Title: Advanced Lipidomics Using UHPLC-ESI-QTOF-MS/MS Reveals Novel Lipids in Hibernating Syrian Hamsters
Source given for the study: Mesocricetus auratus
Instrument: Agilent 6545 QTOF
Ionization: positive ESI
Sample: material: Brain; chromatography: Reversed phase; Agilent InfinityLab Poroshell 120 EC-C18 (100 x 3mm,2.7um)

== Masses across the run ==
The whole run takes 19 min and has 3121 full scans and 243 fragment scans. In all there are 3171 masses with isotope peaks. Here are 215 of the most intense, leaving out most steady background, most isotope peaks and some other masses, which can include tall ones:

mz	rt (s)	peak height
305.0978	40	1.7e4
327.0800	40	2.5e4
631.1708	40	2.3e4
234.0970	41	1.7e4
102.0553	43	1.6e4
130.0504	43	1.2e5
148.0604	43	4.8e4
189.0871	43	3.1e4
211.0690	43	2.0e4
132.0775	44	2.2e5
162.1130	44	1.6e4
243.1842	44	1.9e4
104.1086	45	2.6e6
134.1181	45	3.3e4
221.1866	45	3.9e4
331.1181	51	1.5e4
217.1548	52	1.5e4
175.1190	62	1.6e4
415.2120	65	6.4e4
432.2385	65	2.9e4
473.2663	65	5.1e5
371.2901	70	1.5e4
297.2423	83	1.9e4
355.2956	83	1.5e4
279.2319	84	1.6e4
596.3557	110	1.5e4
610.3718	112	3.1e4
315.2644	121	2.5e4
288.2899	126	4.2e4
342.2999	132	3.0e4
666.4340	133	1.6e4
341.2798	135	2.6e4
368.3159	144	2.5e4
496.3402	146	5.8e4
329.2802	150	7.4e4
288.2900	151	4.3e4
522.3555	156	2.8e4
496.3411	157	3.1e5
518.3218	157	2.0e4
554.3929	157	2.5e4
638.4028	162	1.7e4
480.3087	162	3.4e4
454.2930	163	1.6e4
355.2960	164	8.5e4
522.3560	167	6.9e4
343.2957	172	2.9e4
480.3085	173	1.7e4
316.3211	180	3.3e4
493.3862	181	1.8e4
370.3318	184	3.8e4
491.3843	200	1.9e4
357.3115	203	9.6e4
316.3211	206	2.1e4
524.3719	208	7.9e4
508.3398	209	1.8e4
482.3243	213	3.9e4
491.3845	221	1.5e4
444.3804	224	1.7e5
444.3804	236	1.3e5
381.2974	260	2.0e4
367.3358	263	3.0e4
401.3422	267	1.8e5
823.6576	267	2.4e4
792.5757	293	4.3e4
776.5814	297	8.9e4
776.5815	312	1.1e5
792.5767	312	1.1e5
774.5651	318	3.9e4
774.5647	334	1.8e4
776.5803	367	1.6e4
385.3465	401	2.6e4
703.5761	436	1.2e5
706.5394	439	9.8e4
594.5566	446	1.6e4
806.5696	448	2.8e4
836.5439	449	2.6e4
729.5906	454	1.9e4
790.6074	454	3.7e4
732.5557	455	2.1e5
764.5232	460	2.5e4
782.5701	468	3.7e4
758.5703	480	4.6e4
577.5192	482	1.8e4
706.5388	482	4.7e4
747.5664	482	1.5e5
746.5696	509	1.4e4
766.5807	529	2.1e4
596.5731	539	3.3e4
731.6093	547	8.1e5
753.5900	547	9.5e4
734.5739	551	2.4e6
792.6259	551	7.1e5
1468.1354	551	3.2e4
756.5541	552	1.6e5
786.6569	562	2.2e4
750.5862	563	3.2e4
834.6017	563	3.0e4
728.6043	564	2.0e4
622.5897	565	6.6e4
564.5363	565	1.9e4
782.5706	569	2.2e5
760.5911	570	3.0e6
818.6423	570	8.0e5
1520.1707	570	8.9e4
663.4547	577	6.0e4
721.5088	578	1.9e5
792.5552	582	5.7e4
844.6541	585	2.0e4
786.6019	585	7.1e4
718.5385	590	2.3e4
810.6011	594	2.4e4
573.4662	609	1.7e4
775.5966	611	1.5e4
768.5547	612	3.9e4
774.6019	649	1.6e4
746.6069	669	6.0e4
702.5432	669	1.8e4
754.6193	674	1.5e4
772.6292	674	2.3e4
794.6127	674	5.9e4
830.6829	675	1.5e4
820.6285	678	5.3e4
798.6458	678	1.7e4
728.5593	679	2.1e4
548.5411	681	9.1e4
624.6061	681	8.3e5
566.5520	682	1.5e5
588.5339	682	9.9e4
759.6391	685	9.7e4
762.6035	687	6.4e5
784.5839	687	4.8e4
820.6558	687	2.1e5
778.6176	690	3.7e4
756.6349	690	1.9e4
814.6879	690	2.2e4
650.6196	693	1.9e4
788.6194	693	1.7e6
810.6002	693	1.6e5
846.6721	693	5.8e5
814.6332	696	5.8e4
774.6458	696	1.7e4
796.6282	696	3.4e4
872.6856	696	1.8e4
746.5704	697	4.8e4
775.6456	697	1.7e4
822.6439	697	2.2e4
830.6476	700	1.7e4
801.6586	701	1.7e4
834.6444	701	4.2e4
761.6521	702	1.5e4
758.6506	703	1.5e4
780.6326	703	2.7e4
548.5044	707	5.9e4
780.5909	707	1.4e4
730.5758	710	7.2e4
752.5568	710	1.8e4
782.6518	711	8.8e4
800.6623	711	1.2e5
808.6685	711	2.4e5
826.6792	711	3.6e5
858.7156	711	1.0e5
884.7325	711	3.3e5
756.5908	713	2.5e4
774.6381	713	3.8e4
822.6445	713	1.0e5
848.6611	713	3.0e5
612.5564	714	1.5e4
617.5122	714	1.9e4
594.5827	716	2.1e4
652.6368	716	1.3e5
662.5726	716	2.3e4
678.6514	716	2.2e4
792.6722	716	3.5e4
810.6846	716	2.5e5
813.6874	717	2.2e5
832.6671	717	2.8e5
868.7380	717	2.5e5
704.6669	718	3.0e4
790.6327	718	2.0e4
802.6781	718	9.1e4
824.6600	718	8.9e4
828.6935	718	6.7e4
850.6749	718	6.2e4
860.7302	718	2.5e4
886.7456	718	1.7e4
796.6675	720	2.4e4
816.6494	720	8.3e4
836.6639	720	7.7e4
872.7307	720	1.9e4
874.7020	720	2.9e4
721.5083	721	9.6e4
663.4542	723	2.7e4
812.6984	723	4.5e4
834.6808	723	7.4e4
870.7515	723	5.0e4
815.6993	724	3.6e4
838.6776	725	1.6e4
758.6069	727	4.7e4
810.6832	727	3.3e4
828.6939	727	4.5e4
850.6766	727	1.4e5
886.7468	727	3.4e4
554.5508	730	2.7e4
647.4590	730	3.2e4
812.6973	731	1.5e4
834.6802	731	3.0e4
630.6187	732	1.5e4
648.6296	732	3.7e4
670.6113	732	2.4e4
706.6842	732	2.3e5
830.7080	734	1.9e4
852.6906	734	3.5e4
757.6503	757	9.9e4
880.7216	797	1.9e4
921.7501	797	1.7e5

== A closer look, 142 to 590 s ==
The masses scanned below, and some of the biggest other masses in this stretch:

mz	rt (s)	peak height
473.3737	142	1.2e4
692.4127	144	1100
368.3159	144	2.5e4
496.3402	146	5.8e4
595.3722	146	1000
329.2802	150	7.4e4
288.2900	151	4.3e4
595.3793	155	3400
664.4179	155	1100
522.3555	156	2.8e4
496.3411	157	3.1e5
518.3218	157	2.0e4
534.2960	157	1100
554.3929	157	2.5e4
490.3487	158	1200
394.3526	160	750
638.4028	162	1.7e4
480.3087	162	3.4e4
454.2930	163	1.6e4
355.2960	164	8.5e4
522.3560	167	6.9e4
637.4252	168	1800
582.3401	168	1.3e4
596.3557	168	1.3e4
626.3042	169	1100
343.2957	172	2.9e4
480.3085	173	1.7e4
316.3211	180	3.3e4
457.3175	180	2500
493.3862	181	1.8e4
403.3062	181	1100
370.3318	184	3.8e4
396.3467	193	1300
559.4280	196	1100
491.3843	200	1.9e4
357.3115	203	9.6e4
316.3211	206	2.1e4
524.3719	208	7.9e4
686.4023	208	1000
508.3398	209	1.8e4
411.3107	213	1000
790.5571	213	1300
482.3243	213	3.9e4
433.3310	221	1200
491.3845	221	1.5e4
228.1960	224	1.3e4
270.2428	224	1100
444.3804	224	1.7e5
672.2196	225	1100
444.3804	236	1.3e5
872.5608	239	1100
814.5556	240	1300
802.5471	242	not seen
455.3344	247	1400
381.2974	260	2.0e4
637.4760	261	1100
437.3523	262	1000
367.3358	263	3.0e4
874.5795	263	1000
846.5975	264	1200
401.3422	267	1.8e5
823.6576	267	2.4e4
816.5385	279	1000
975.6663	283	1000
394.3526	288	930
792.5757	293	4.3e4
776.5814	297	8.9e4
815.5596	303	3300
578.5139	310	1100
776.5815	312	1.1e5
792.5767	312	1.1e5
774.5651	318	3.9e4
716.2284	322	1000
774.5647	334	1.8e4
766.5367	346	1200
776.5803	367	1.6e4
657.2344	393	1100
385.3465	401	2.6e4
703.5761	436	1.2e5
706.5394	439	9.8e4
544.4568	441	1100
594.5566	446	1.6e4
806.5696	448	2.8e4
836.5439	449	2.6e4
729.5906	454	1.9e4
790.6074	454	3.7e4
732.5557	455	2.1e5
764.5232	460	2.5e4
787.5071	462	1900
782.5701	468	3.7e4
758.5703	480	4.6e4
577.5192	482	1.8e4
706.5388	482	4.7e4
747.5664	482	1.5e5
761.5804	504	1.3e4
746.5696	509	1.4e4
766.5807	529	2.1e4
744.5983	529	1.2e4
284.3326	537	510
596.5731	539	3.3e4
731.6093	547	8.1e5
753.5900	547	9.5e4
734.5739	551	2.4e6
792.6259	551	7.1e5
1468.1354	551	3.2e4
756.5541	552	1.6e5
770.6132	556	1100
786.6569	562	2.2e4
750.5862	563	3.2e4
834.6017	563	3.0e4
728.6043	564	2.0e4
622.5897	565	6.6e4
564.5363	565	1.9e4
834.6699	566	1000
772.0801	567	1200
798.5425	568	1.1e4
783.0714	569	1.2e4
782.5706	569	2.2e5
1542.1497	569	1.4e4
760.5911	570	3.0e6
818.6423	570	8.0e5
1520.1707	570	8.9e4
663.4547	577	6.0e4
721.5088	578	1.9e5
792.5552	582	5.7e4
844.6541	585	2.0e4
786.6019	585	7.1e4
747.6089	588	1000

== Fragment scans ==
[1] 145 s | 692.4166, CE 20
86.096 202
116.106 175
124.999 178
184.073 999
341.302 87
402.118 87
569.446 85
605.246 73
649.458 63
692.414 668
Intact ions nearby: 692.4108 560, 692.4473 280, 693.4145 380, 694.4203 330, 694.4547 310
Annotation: C34H63NO11P+; most likely C34H62NO11P as [M+H]+. No structure assigned. Class: Glycerophospholipids.
Fragment ions: 692.414 C34H63NO11P+ (precursor); 569.446 C33H61O7+; 402.118 C13H25NO11P+; 341.302 C21H41O3+; 124.999 C2H6O4P+; 116.106 C6H14NO+; 86.096 C5H12N+

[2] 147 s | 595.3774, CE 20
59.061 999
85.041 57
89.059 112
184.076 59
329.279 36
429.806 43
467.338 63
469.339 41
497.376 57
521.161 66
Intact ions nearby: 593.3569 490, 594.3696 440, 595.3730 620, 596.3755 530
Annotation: Small ions: 89.059 C4H9O2+, 85.041 C3H5N2O+, 59.061 C2H7N2+. No confident formula. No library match.

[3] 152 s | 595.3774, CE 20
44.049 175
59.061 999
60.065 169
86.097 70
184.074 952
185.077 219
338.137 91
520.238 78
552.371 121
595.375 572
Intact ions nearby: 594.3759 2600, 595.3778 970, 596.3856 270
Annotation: Neutral losses: HNCO to 552.371. Small ions: 86.097 C5H12N+, 59.061 C2H7N2+, 44.049 C2H6N+. No confident formula. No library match.

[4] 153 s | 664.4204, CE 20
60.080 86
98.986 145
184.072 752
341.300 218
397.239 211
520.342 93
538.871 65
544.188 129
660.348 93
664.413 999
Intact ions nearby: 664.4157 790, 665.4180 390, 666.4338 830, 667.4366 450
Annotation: Small ions: 60.080 C3H10N+. Formula candidates: C33H63NO10P+ 0.15. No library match.

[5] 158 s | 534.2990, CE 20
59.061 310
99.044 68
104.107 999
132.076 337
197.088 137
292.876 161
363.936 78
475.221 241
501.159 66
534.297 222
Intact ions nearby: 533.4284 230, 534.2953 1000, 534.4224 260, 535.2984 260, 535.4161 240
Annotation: Neutral losses: C3H9N to 475.221. Small ions: 104.107 C5H14NO+, 59.061 C2H7N2+. No confident formula. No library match.

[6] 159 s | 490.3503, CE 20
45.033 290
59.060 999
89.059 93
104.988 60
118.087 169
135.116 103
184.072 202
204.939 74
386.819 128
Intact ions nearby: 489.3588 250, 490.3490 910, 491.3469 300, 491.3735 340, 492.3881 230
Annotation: Small ions: 118.087 C5H12NO2+, 89.059 C4H9O2+, 59.060 C2H7N2+, 45.033 C2H5O+. No confident formula. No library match.

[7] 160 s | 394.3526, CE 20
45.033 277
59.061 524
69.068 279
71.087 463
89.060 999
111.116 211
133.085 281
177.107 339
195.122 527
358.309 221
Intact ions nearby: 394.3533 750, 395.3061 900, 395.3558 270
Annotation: C21H48NO5+; most likely C21H44O5 as [M+NH4]+. No structure assigned. Class: Organooxygen compounds.
Fragment ions: 195.122 C8H19O5+; 111.116 C8H15+; 71.087 C5H11+; 45.033 C2H5O+
Ranked candidates for C21H44O5 [M+NH4]+: 2-[2-[2-(2-tridecoxyethoxy)ethoxy]ethoxy]ethanol, CCCCCCCCCCCCCOCCOCCOCCOCCO 15%; CCCCCCCCCCCC(C)OCCOCCOCCOCCO (in silico) 3%; not listed 82%

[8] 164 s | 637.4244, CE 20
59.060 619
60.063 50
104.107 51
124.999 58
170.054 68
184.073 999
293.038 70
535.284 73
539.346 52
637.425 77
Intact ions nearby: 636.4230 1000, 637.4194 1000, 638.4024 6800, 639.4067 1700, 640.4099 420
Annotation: Small ions: 104.107 C5H14NO+, 59.060 C2H7N2+. No confident formula. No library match.

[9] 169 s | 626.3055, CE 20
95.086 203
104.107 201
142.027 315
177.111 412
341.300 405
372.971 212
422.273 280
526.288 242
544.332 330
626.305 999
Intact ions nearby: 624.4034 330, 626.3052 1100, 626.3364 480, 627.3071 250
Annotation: Small ions: 104.107 C5H14NO+. Formula candidates: C31H49NO10P+ 0.09. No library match.

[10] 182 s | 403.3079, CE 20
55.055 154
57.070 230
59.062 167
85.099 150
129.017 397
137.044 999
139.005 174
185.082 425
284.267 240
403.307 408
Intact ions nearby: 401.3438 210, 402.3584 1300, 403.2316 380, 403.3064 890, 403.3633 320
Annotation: Small ions: 59.062 C2H7N2+, 57.070 C4H9+, 55.055 C4H7+. No confident formula. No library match.

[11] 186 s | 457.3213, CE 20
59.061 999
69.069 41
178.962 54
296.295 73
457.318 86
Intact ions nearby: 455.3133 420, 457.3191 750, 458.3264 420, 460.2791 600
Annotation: Small ions: 59.061 C2H7N2+. No confident formula. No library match.

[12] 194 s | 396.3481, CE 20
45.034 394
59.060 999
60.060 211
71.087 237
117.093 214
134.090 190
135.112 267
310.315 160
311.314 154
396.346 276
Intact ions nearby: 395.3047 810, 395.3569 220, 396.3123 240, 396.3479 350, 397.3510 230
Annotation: Small ions: 71.087 C5H11+, 59.060 C2H7N2+, 45.034 C2H5O+. No confident formula. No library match.

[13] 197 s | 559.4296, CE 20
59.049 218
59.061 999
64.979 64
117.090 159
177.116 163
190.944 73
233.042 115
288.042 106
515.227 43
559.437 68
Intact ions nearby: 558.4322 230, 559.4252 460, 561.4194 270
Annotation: Small ions: 59.061 C2H7N2+, 59.049 C3H7O+. No confident formula. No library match.

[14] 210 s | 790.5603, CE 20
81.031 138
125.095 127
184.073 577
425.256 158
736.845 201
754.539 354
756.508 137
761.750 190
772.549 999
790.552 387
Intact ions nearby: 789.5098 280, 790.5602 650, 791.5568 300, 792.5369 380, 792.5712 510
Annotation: Best ion formula, uncertain: C42H81NO10P+.
Fragment ions: 790.552 C42H81NO10P+ (precursor); 772.549 C42H79NO9P+ loss of H2O; 756.508 C41H75NO9P+; 754.539 C42H77NO8P+ loss of 2 H2O; 184.073 C5H15NO4P+; 125.095 C8H13O+

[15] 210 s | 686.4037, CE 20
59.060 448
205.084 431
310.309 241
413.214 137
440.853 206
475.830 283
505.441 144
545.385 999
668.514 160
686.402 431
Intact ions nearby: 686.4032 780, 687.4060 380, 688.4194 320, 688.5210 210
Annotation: Neutral losses: C2H8NO4P to 545.385. Small ions: 59.060 C2H7N2+. No confident formula. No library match.

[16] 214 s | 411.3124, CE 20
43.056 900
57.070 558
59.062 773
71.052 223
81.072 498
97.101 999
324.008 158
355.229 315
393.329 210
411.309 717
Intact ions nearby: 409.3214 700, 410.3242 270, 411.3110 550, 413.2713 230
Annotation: Small ions: 97.101 C7H13+, 59.062 C2H7N2+, 57.070 C4H9+, 43.056 C3H7+. Formula candidates: C25H39N4O+ 0.10. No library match.

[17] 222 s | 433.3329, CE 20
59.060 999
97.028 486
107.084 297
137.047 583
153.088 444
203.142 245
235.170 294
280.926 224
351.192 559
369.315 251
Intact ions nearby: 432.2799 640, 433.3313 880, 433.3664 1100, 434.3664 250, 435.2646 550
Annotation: Small ions: 59.060 C2H7N2+. No confident formula. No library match. The spectrum may be mixed.

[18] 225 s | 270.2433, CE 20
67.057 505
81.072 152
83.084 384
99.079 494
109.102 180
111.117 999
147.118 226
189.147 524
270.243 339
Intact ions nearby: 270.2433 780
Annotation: Best ion formula, uncertain: C16H32NO2+.
Fragment ions: 270.243 C16H32NO2+ (precursor); 147.118 C11H15+; 111.117 C8H15+; 109.102 C8H13+; 99.079 C6H11O+; 83.084 C6H11+

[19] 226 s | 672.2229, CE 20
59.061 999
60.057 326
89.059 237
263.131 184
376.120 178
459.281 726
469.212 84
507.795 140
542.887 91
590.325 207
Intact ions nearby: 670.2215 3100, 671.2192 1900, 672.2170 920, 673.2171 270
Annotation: Small ions: 89.059 C4H9O2+, 59.061 C2H7N2+. No confident formula. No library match.

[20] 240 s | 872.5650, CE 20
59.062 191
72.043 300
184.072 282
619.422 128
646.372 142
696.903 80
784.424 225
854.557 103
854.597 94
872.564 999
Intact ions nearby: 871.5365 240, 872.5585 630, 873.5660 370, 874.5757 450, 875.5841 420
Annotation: Neutral losses: H2O to 854.557. Small ions: 72.043 C3H6NO+, 59.062 C2H7N2+. No confident formula. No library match.

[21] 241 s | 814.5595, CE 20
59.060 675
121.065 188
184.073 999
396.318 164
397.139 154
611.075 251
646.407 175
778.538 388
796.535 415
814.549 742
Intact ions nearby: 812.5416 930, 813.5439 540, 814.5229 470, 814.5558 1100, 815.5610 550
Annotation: Neutral losses: 2 H2O to 778.538. Small ions: 59.060 C2H7N2+. No confident formula. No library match.

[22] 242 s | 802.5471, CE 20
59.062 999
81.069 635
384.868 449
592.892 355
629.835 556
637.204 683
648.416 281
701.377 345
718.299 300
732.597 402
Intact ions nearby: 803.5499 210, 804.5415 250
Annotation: Small ions: 59.062 C2H7N2+. No confident formula. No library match.

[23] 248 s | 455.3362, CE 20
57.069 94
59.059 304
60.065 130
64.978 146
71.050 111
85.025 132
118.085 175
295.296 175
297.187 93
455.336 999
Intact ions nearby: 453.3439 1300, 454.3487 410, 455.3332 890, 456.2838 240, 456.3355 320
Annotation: Small ions: 118.085 C5H12NO2+, 59.059 C2H7N2+, 57.069 C4H9+. No confident formula. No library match.

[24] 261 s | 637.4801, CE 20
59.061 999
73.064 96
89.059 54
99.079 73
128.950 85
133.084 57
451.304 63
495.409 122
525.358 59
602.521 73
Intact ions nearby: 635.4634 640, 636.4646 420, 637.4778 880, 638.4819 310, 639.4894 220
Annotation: Small ions: 89.059 C4H9O2+, 59.061 C2H7N2+. No confident formula. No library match.

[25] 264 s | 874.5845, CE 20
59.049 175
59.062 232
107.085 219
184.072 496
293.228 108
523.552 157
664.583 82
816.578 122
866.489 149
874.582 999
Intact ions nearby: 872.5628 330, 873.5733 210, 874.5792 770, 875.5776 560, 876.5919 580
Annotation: Small ions: 59.062 C2H7N2+, 59.049 C3H7O+. No confident formula. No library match.

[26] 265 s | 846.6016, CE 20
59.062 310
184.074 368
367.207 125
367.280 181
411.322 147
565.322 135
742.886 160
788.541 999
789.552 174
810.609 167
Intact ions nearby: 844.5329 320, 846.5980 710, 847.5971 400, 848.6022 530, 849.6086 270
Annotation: Best ion formula, uncertain: C49H85NO8P+.
Fragment ions: 565.322 C31H50O7P+; 367.280 C22H39O4+

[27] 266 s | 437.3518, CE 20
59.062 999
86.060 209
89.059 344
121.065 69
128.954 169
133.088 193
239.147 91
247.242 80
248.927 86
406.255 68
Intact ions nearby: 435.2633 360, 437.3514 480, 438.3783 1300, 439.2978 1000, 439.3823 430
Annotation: Small ions: 89.059 C4H9O2+, 86.060 C4H8NO+, 59.062 C2H7N2+. No confident formula. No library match.

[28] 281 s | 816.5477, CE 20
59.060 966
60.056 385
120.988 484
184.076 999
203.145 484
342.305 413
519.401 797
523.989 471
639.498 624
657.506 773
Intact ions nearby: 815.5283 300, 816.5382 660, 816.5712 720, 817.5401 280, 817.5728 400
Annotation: Small ions: 59.060 C2H7N2+. No confident formula. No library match.

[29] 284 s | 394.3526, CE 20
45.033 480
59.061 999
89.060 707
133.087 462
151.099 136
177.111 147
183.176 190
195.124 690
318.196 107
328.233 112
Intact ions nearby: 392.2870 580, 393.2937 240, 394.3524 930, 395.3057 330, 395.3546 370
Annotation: Best ion formula, uncertain: C21H48NO5+. The call may need more than this one scan.
Fragment ions: 195.124 C8H19O5+; 183.176 C12H23O+; 45.033 C2H5O+
Ranked candidates for C21H44O5 [M+NH4]+: 2-[2-[2-(2-tridecoxyethoxy)ethoxy]ethoxy]ethanol, CCCCCCCCCCCCCOCCOCCOCCOCCO 11%; not listed 89%

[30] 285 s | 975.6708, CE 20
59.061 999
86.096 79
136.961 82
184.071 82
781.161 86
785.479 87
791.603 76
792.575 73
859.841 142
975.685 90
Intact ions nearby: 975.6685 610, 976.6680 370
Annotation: Small ions: 86.096 C5H12N+, 59.061 C2H7N2+. No confident formula. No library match.

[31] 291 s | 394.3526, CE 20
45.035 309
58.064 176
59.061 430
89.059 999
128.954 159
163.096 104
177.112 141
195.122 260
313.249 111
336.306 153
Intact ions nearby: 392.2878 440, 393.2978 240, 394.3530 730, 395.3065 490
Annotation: Best ion formula, uncertain: C21H48NO5+. The call may need more than this one scan.
Fragment ions: 195.122 C8H19O5+; 163.096 C7H15O4+; 45.035 C2H5O+
Ranked candidates for C21H44O5 [M+NH4]+: 2-[2-[2-(2-tridecoxyethoxy)ethoxy]ethoxy]ethanol, CCCCCCCCCCCCCOCCOCCOCCOCCO 11%; not listed 89%

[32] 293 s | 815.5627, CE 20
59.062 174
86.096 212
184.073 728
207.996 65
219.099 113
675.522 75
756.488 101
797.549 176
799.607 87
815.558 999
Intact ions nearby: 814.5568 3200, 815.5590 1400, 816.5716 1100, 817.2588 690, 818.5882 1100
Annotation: Neutral losses: H2O to 797.549, C3H9N to 756.488. Small ions: 86.096 C5H12N+, 59.062 C2H7N2+. No confident formula. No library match.

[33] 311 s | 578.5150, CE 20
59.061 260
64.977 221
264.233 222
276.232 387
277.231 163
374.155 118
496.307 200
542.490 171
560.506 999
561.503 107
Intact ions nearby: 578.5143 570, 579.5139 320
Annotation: Best ion formula, uncertain: C36H68NO4+.
Fragment ions: 560.506 C36H66NO3+ loss of H2O; 542.490 C36H64NO2+ loss of 2 H2O; 276.232 C18H30NO+; 264.233 C17H30NO+

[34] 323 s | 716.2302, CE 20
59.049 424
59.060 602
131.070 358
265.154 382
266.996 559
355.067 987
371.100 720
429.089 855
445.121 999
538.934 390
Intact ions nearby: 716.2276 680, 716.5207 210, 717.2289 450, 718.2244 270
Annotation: Small ions: 59.060 C2H7N2+, 59.049 C3H7O+. No confident formula. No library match.

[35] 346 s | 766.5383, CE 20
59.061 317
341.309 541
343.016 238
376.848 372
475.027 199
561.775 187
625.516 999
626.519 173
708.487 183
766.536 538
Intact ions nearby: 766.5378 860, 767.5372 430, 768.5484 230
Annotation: Ion formula C43H77NO8P+; adduct and structure open.

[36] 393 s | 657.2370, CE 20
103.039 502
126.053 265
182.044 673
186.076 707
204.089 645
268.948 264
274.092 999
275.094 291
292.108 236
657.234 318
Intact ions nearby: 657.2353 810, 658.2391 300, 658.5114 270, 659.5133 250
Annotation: Ion formula C25H41N2O18+; adduct and structure open.
Fragment ions: 657.234 C25H41N2O18+ (precursor); 274.092 C11H16NO7+; 186.076 C8H12NO4+; 182.044 C8H8NO4+; 126.053 C6H8NO2+; 103.039 C4H7O3+
Ranked candidates for C25H42N2O19 [M+H-H2O]+: Adgggg, CC(=O)NC1C(O)CC(OC2C(O)C(CO)OC(OC3C(O)C(CO)OC(O)C3NC(C)=O)C2O)(C(=O)O)OC1C(O)C(O)CO 11%; CC(=O)NC1C(O)CC(OCC2OC(OC3C(O)C(CO)OC(O)C3NC(C)=O)C(O)C(O)C2O)(C(=O)O)OC1C(O)C(O)CO 6%; not listed 83%

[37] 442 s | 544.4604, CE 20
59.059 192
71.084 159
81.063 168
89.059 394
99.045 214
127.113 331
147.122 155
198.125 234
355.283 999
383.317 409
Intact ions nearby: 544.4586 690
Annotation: C31H62NO6+; most likely C31H58O6 as [M+NH4]+. No structure assigned. Class: Glycerolipids.
Fragment ions: 383.317 C23H43O4+; 355.283 C21H39O4+; 99.045 C5H7O2+; 71.084 C5H11+

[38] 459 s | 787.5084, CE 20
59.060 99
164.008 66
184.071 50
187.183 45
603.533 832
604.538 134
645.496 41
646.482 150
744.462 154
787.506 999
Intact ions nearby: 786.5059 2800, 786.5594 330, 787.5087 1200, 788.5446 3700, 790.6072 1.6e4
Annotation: Neutral losses: C2H8NO4P to 646.482. Small ions: 59.060 C2H7N2+. No confident formula. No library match.

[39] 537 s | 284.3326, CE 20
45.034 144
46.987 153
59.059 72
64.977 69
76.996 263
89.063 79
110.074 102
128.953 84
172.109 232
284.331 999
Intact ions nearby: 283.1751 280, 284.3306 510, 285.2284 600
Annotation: Small ions: 59.059 C2H7N2+, 45.034 C2H5O+. No confident formula. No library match.

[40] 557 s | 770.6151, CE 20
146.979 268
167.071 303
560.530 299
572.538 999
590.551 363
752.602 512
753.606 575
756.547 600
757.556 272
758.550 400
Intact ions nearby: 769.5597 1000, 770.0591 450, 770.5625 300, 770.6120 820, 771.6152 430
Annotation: Best ion formula, uncertain: C44H84NO9+.
Fragment ions: 752.602 C44H82NO8+ loss of H2O; 590.551 C38H72NO3+; 572.538 C38H70NO2+; 167.071 C9H11O3+

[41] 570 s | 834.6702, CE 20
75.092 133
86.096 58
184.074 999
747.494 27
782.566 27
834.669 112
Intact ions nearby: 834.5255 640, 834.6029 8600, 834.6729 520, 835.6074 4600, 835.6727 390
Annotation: Small ions: 86.096 C5H12N+, 75.092 C3H11N2+. No confident formula. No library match. The spectrum may be mixed.

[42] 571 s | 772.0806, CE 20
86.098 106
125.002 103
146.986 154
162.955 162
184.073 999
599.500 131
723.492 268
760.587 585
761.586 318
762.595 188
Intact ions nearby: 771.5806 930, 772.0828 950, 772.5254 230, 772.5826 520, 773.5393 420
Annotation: Small ions: 86.098 C5H12N+. No confident formula. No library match. The spectrum may be mixed.

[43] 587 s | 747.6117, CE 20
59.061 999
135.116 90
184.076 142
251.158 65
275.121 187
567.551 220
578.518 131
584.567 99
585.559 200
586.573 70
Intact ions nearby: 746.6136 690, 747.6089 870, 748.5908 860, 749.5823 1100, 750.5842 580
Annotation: Neutral losses: C6H10O5 to 585.559, C6H12O6 to 567.551. Small ions: 59.061 C2H7N2+. No confident formula. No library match.

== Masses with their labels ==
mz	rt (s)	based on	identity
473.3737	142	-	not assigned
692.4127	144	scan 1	probably C34H62NO11P [M+H]+
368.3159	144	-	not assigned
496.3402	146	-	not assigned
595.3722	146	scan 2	not assigned
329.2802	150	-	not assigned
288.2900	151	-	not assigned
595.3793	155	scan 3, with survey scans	probably an isotope peak of 594.3764
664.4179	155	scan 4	not assigned
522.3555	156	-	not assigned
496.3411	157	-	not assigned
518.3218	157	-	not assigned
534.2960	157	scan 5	not assigned
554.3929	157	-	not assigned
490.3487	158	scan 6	not assigned
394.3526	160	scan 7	probably C21H44O5 [M+NH4]+
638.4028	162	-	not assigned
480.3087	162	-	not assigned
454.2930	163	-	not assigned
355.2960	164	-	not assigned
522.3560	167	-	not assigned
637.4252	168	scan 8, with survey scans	probably an isotope peak of 636.4232
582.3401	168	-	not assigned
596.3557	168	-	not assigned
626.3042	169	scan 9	not assigned
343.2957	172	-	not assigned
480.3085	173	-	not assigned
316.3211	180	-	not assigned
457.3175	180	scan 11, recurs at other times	not assigned (perhaps background, or a peak's tail)
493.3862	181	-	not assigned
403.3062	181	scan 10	not assigned
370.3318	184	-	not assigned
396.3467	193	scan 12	not assigned
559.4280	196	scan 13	not assigned
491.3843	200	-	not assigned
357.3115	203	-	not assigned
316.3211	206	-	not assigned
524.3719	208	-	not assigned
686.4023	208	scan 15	not assigned
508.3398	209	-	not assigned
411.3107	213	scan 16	not assigned
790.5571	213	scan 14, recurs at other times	tentatively C42H81NO10P+ (perhaps background, or a peak's tail)
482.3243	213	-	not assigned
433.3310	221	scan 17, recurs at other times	not assigned (perhaps background, or a peak's tail)
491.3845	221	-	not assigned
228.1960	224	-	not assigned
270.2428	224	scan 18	tentatively C16H32NO2+
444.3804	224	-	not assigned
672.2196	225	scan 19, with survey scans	probably an isotope peak of 669.2211
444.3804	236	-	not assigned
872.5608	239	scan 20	not assigned
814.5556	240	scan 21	not assigned
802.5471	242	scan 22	not assigned
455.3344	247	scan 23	not assigned
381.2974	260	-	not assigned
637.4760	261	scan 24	not assigned
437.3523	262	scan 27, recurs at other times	not assigned (perhaps background, or a peak's tail)
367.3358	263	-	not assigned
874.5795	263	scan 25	not assigned
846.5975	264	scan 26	tentatively C49H85NO8P+
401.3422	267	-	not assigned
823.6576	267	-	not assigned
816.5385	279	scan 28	not assigned
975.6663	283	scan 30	not assigned
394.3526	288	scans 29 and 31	tentatively C21H48NO5+
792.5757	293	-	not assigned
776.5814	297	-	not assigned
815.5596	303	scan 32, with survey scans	probably an isotope peak of 814.5568
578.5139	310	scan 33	tentatively C36H68NO4+
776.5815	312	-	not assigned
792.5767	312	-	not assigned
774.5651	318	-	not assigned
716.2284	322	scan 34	not assigned
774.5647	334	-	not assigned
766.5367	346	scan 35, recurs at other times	probably C43H77NO8P+ (perhaps background, or a peak's tail)
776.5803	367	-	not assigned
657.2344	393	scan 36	C25H41N2O18+
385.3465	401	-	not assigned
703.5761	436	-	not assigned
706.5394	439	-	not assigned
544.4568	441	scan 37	probably C31H58O6 [M+NH4]+
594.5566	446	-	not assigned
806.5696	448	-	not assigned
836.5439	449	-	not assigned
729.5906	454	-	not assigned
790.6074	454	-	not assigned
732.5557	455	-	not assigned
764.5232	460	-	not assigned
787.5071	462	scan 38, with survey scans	probably an isotope peak of 786.5046
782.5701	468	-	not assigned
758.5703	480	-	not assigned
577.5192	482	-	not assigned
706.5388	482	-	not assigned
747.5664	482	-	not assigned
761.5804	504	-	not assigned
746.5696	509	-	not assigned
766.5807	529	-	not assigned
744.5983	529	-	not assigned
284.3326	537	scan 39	not assigned
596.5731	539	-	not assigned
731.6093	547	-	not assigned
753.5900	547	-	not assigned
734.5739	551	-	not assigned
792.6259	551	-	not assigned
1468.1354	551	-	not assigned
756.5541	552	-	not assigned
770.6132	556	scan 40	tentatively C44H84NO9+
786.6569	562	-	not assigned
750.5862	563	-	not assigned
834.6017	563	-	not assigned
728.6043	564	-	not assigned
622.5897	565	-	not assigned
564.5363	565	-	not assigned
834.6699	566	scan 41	not assigned
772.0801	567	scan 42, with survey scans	probably an isotope peak of 771.5780
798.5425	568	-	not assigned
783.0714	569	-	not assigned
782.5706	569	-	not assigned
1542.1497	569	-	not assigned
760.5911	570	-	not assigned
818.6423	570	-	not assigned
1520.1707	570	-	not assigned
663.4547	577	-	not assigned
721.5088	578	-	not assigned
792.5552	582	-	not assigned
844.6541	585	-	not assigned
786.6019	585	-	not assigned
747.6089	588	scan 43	not assigned